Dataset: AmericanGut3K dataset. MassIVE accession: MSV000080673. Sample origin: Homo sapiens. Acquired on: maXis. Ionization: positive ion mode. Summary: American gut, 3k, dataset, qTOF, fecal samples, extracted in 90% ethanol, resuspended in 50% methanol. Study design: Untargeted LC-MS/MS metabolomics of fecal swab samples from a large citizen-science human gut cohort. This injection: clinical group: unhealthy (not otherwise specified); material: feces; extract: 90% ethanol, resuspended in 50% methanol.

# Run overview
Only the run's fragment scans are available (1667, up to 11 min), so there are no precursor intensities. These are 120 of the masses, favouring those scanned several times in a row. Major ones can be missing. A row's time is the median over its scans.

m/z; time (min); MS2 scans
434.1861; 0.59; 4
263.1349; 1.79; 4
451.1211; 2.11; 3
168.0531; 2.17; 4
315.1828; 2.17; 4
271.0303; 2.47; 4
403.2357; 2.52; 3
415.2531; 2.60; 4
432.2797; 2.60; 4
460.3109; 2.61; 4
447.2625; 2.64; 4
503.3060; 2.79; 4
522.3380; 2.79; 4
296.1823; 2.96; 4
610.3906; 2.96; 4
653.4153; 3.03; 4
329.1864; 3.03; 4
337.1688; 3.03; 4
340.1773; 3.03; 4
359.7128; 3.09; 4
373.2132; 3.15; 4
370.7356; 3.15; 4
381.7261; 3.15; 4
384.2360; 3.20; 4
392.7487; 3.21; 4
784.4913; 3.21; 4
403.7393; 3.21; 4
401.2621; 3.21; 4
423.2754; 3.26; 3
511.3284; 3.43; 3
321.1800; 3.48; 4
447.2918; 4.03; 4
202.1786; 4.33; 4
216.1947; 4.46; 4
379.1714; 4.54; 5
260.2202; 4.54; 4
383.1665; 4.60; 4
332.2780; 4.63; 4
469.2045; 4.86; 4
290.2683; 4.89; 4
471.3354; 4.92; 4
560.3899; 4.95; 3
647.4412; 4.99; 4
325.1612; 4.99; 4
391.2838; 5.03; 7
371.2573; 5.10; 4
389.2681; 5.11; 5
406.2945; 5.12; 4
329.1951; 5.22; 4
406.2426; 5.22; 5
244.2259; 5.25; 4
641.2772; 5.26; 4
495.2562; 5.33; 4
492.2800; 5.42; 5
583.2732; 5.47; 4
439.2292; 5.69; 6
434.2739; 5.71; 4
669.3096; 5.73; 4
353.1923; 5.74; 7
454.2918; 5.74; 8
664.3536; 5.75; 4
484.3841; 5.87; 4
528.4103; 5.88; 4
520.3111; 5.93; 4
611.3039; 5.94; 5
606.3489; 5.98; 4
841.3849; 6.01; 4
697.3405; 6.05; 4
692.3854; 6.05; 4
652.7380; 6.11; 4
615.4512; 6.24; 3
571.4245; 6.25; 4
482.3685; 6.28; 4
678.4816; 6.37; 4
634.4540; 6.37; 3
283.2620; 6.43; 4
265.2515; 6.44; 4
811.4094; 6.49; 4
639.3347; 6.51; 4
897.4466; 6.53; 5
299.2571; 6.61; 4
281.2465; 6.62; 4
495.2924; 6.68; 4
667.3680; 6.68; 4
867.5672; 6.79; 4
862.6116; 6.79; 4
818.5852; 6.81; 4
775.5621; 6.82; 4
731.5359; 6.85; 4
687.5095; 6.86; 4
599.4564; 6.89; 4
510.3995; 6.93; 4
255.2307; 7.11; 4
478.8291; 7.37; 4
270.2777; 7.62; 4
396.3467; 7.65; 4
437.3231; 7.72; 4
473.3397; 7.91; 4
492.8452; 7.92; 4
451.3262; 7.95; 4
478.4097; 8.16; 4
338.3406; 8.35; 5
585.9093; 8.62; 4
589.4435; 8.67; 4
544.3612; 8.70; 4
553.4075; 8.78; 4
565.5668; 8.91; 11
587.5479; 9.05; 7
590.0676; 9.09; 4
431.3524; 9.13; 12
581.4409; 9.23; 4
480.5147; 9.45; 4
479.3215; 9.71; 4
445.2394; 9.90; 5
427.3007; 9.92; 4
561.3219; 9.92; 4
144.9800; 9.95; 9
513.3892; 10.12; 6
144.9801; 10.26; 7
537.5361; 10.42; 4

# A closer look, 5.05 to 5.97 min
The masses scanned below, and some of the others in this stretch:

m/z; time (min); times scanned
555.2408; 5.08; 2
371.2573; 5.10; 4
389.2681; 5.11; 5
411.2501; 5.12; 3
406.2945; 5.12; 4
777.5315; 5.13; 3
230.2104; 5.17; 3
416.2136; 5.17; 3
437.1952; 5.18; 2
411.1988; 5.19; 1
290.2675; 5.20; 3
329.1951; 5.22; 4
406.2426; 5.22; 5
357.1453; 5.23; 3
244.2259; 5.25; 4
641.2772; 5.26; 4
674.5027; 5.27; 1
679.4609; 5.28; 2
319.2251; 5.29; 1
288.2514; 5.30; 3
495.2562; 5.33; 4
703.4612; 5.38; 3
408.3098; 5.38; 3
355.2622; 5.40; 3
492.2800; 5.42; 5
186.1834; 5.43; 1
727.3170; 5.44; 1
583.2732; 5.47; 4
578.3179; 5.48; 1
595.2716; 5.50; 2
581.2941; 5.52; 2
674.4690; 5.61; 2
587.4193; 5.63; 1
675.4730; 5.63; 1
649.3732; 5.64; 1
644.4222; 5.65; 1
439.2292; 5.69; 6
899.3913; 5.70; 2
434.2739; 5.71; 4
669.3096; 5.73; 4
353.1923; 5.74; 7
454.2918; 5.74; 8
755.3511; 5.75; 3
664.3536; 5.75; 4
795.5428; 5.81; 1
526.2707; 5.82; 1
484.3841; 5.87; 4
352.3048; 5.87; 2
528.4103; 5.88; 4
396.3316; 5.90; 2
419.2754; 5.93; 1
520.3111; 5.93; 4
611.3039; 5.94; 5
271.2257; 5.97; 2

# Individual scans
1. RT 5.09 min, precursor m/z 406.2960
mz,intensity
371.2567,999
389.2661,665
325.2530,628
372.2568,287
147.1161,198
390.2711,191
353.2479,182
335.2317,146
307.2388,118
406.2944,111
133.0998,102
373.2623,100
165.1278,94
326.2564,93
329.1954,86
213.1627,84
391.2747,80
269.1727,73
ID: Ion C24H40NO4+, likely [M+NH4]+ of C24H36O4; structure open.
Candidates for C24H36O4 [M+NH4]+, with the chance of each:
3,12-Diketocholanic acid, CC(CCC(=O)O)C1CCC2C3CCC4CC(=O)CCC4(C)C3CC(=O)C12C 0.40
3,7-Diketocholanic acid, CC(CCC(=O)O)C1CCC2C3C(=O)CC4CC(=O)CCC4(C)C3CCC12C 0.03
not listed 0.57

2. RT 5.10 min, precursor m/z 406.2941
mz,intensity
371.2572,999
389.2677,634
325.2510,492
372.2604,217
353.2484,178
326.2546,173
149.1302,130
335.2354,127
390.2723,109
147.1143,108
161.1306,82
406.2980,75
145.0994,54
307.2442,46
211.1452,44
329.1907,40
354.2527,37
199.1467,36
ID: Fragments: 389.2677 C24H37O4+, 371.2572 C24H35O3+, 353.2484 C24H33O2+, 335.2354 C24H31O+, 325.2510 C23H33O+. Ion C24H40NO4+, likely [M+NH4]+ of C24H36O4; structure open.
Candidates for C24H36O4 [M+NH4]+, with the chance of each:
3,12-Diketocholanic acid, CC(CCC(=O)O)C1CCC2C3CCC4CC(=O)CCC4(C)C3CC(=O)C12C 0.40
3,7-Diketocholanic acid, CC(CCC(=O)O)C1CCC2C3C(=O)CC4CC(=O)CCC4(C)C3CCC12C 0.03
not listed 0.57

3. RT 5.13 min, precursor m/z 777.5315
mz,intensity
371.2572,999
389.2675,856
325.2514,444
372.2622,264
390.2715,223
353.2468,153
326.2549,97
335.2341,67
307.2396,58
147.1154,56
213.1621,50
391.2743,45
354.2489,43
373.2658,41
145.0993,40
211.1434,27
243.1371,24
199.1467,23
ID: Elutes with scan 1, and the two masses fit one molecule, C24H36O4, as [M+NH4]+ there and [2M+H]+ here. The ion is then C48H73O8+.

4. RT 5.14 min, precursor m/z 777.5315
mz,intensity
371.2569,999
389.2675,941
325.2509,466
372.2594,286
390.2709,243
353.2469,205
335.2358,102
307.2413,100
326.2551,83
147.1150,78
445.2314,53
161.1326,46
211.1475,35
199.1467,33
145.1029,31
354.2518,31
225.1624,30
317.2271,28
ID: Elutes with scan 1, and together they fit one molecule, C24H36O4, as [M+NH4]+ there and [2M+H]+ here. That would make the ion C48H73O8+.

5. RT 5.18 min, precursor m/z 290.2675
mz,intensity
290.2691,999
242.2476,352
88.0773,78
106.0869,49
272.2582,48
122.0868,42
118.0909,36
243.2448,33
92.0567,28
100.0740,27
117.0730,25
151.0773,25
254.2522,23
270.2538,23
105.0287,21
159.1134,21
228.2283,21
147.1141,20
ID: Composition C16H36NO3+; not identified further. This scan alone may not settle the call.

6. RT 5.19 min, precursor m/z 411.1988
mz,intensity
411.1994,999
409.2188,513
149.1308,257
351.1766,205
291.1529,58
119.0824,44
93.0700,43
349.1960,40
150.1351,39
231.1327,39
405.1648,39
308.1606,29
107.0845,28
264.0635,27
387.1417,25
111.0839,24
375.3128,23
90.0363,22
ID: Composition C19H32NaO8+; not identified further. This scan alone may not settle the call.

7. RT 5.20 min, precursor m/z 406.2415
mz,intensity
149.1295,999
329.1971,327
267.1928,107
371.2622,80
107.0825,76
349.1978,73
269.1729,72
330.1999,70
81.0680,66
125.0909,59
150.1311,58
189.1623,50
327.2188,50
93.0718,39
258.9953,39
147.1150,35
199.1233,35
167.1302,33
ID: Composition C19H36NO8+; not identified further. This scan alone may not settle the call. Some main peaks are unassigned, so the spectrum may be mixed.

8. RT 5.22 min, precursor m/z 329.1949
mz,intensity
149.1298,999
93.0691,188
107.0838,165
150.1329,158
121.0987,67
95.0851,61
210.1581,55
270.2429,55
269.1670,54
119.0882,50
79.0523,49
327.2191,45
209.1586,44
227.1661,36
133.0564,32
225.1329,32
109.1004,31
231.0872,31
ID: Composition C17H29O6+; not identified further. This scan alone may not settle the call. Some main peaks are unassigned, so the spectrum may be mixed.

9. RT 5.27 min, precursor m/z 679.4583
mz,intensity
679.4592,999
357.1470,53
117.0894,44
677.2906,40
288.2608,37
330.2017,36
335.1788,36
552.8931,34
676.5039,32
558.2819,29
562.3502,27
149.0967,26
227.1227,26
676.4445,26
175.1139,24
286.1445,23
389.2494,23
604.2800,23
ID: Ion formula probably C33H68NaO12+. Another ion of the same compound would help confirm this.

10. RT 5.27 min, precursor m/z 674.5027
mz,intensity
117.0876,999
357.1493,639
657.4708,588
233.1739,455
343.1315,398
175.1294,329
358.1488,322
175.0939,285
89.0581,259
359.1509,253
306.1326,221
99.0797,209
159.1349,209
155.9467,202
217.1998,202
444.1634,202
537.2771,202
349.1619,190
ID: Composition C33H72NO12+; not identified further. This scan alone may not settle the call.

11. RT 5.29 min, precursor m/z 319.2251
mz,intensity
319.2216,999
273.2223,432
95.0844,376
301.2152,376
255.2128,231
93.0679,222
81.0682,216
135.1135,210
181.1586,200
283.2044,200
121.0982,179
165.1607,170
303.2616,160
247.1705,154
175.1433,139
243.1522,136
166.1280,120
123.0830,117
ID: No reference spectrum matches. Formula candidates: C20H31O3+, score 0.81. Losses from the precursor: H2O to 301.2152, 2 H2O to 283.2044.

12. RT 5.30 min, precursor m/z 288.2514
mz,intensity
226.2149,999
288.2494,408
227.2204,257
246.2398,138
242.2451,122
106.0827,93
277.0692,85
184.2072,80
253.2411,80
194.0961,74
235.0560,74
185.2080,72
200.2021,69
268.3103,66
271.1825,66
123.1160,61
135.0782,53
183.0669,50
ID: Ion formula probably C16H34NO3+. This scan alone may not settle the call.

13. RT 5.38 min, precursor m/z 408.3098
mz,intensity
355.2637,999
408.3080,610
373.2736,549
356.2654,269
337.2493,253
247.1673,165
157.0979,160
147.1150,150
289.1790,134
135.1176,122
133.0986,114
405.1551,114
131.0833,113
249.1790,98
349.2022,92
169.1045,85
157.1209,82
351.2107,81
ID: Composition C24H42NO4+; not identified further.

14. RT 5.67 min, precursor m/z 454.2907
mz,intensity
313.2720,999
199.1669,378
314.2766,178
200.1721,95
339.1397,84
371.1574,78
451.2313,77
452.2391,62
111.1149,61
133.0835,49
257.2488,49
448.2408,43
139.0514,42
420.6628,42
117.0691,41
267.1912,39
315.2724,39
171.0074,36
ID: Level 3: LPE 16:0 | C21H44NO7P | [M+H]+. Branching and the place of the chain on the backbone are not determined.

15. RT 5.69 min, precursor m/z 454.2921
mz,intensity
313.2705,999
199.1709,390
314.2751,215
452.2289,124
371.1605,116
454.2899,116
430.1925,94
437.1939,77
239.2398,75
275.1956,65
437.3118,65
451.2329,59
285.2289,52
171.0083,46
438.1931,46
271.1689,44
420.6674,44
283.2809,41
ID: LPE 16:0, C21H44NO7P, [M+H]+; lysophosphatidylethanolamine by its class-specific fragments.

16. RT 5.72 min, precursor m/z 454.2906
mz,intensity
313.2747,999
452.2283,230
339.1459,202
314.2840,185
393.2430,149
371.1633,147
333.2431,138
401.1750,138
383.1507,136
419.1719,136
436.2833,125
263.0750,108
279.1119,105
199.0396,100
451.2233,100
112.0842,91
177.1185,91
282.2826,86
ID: lysophosphatidylethanolamine; LPE 16:0; C21H44NO7P; [M+H]+.

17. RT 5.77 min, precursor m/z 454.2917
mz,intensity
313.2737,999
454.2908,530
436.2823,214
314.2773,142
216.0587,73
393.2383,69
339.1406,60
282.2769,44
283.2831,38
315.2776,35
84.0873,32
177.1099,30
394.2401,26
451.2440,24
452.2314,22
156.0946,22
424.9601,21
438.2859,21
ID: Level 3: LPE 16:0 | C21H44NO7P | [M+H]+.

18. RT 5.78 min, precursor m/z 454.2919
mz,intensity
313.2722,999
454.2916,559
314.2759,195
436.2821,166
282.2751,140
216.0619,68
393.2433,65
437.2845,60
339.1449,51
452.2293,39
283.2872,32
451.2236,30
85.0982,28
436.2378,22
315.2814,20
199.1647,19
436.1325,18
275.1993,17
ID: [M+H]+ of LPE 16:0, C21H44NO7P (rule-based lipid annotation). Branching and the place of the chain on the backbone are not determined.

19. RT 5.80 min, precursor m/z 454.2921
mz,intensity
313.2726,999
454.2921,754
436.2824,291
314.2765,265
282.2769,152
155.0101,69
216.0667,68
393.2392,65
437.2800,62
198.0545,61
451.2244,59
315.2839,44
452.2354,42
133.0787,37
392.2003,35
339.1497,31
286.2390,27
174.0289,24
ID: Level 3: LPE 16:0 | C21H44NO7P | [M+H]+.

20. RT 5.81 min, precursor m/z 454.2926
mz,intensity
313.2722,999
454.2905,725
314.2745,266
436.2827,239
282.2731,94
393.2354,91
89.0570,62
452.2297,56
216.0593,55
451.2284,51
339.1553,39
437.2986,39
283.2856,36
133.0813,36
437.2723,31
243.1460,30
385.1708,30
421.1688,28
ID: [M+H]+ of LPE 16:0, C21H44NO7P (rule-based lipid annotation). The spectrum gives chain length, not branching or attachment site.

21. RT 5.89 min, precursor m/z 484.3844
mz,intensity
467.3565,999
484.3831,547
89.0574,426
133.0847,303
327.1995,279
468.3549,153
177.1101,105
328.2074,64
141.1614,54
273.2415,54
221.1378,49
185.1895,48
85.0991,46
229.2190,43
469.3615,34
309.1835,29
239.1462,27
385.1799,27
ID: Ion C24H54NO8+, likely [M+NH4]+ of C24H50O8; structure open. This scan alone may not settle the call.
Candidates for C24H50O8 [M+NH4]+, with the chance of each:
CCCCCCCCCCOCCOCCOCCOCCOCCOCCOCCO 0.24
CCCCCCCCCCC(O)COCCOCCOCCOCCOCCOCCO 0.04
CCCCCC(CCCC)OCCOCCOCCOCCOCCOCCOCCO 0.03
not listed 0.69

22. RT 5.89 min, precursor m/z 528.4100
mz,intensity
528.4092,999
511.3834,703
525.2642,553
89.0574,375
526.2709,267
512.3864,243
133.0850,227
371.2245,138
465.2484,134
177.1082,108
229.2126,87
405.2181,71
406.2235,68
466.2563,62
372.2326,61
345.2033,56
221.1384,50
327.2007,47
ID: Fragment formulas: 511.3834 C26H55O9+, 371.2245 C16H35O9+. Ion C26H58NO9+, likely [M+NH4]+ of C26H54O9; structure open.

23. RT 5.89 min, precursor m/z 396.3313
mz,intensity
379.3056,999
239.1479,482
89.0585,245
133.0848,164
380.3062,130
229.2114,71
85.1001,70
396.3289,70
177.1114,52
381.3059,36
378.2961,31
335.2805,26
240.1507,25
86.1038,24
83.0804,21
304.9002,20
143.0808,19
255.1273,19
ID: [M+NH4]+ of C20H42O6; a weak lead is 2-[2-[2-[2-(2-decoxyethoxy)ethoxy]ethoxy]ethoxy]ethanol, CCCCCCCCCCOCCOCCOCCOCCOCCO or something close to it.
Candidates for C20H42O6 [M+NH4]+, with the chance of each:
2-[2-[2-[2-(2-decoxyethoxy)ethoxy]ethoxy]ethoxy]ethanol, CCCCCCCCCCOCCOCCOCCOCCOCCO 0.35
CC(C)CCCCCCCOCCOCCOCCOCCOCCO 0.11
CCCCCCC(C)CCOCCOCCOCCOCCOCCO 0.05
CCCCC(C)CCCCOCCOCCOCCOCCOCCO 0.05
CCCCCCCC(C)COCCOCCOCCOCCOCCO 0.05
not listed 0.39

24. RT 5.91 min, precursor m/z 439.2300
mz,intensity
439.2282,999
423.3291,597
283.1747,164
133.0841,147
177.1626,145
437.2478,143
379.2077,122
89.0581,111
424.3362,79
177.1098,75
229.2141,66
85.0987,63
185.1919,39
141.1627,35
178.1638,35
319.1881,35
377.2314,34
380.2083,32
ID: Ion formula probably C21H36NaO8+. This scan alone may not settle the call.

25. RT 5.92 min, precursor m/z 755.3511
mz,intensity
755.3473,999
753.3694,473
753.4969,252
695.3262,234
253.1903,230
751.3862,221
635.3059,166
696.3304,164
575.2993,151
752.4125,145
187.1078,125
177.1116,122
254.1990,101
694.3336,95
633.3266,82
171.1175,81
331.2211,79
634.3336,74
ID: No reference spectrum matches. Formula: undetermined. Losses from the precursor: C2H4O2 to 695.3262. Small ions: 171.1175 C13H15+.

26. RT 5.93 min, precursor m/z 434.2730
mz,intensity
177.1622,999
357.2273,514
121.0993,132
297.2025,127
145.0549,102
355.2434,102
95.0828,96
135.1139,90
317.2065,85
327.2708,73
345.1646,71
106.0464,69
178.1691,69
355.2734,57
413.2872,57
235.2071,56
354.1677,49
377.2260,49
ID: Ion formula probably C21H40NO8+. This scan alone may not settle the call.

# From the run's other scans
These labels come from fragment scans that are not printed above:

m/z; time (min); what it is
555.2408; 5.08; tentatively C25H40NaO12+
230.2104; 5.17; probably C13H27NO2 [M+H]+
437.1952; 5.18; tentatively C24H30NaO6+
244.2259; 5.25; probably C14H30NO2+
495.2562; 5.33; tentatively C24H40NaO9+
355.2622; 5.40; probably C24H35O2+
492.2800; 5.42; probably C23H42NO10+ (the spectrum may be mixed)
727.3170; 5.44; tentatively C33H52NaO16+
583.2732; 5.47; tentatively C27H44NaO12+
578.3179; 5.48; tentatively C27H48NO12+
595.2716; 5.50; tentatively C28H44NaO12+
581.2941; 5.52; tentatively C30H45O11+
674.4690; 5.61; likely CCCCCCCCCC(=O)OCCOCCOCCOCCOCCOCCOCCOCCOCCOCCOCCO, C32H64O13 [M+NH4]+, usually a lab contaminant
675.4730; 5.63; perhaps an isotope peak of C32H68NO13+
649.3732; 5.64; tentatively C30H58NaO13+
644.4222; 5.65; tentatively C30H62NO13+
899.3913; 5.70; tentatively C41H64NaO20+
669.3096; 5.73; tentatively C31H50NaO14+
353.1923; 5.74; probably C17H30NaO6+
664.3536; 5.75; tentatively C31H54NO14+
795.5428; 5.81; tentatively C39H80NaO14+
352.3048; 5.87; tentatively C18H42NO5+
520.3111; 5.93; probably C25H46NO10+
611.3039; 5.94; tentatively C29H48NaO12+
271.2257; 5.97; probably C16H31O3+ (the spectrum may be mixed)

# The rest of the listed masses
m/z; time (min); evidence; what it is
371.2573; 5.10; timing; probably [M+H-H2O]+ of the molecule that gives 406.2945 (C24H36O4)
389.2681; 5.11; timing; probably [M+H]+ of the molecule that gives 406.2945 (C24H36O4)
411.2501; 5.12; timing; probably [M+Na]+ of the molecule that gives 406.2945 (C24H36O4)
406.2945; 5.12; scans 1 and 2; probably C24H36O4 [M+NH4]+
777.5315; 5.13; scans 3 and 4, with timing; probably [2M+H]+ of the molecule that gives 406.2945 (C24H36O4)
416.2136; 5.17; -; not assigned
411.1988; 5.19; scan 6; probably C19H32NaO8+
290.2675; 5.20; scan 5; probably C16H36NO3+
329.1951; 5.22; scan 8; probably C17H29O6+ (the spectrum may be mixed)
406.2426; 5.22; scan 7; probably C19H36NO8+ (the spectrum may be mixed)
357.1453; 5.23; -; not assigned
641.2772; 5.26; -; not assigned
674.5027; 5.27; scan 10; probably C33H72NO12+
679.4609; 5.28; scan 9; tentatively C33H68NaO12+
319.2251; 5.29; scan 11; not assigned
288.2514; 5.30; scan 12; tentatively C16H34NO3+
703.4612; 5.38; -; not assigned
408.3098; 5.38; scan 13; C24H42NO4+
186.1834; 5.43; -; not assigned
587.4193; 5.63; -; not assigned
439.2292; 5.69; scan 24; tentatively C21H36NaO8+
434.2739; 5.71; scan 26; tentatively C21H40NO8+
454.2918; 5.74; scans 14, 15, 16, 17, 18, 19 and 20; LPE 16:0, C21H44NO7P [M+H]+
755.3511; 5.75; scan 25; not assigned
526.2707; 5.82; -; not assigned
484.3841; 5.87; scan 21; probably C24H50O8 [M+NH4]+
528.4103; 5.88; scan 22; probably C26H54O9 [M+NH4]+
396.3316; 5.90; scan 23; tentatively 2-[2-[2-[2-(2-decoxyethoxy)ethoxy]ethoxy]ethoxy]ethanol or an isomer, C20H42O6 [M+NH4]+, usually a lab contaminant
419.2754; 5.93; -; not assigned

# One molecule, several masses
- At 5.12 min, 5 masses probably come from one molecule, C24H36O4: 406.2945 [M+NH4]+, 389.2681 [M+H]+, 411.2501 [M+Na]+, 371.2573 [M+H-H2O]+ and 777.5315 [2M+H]+.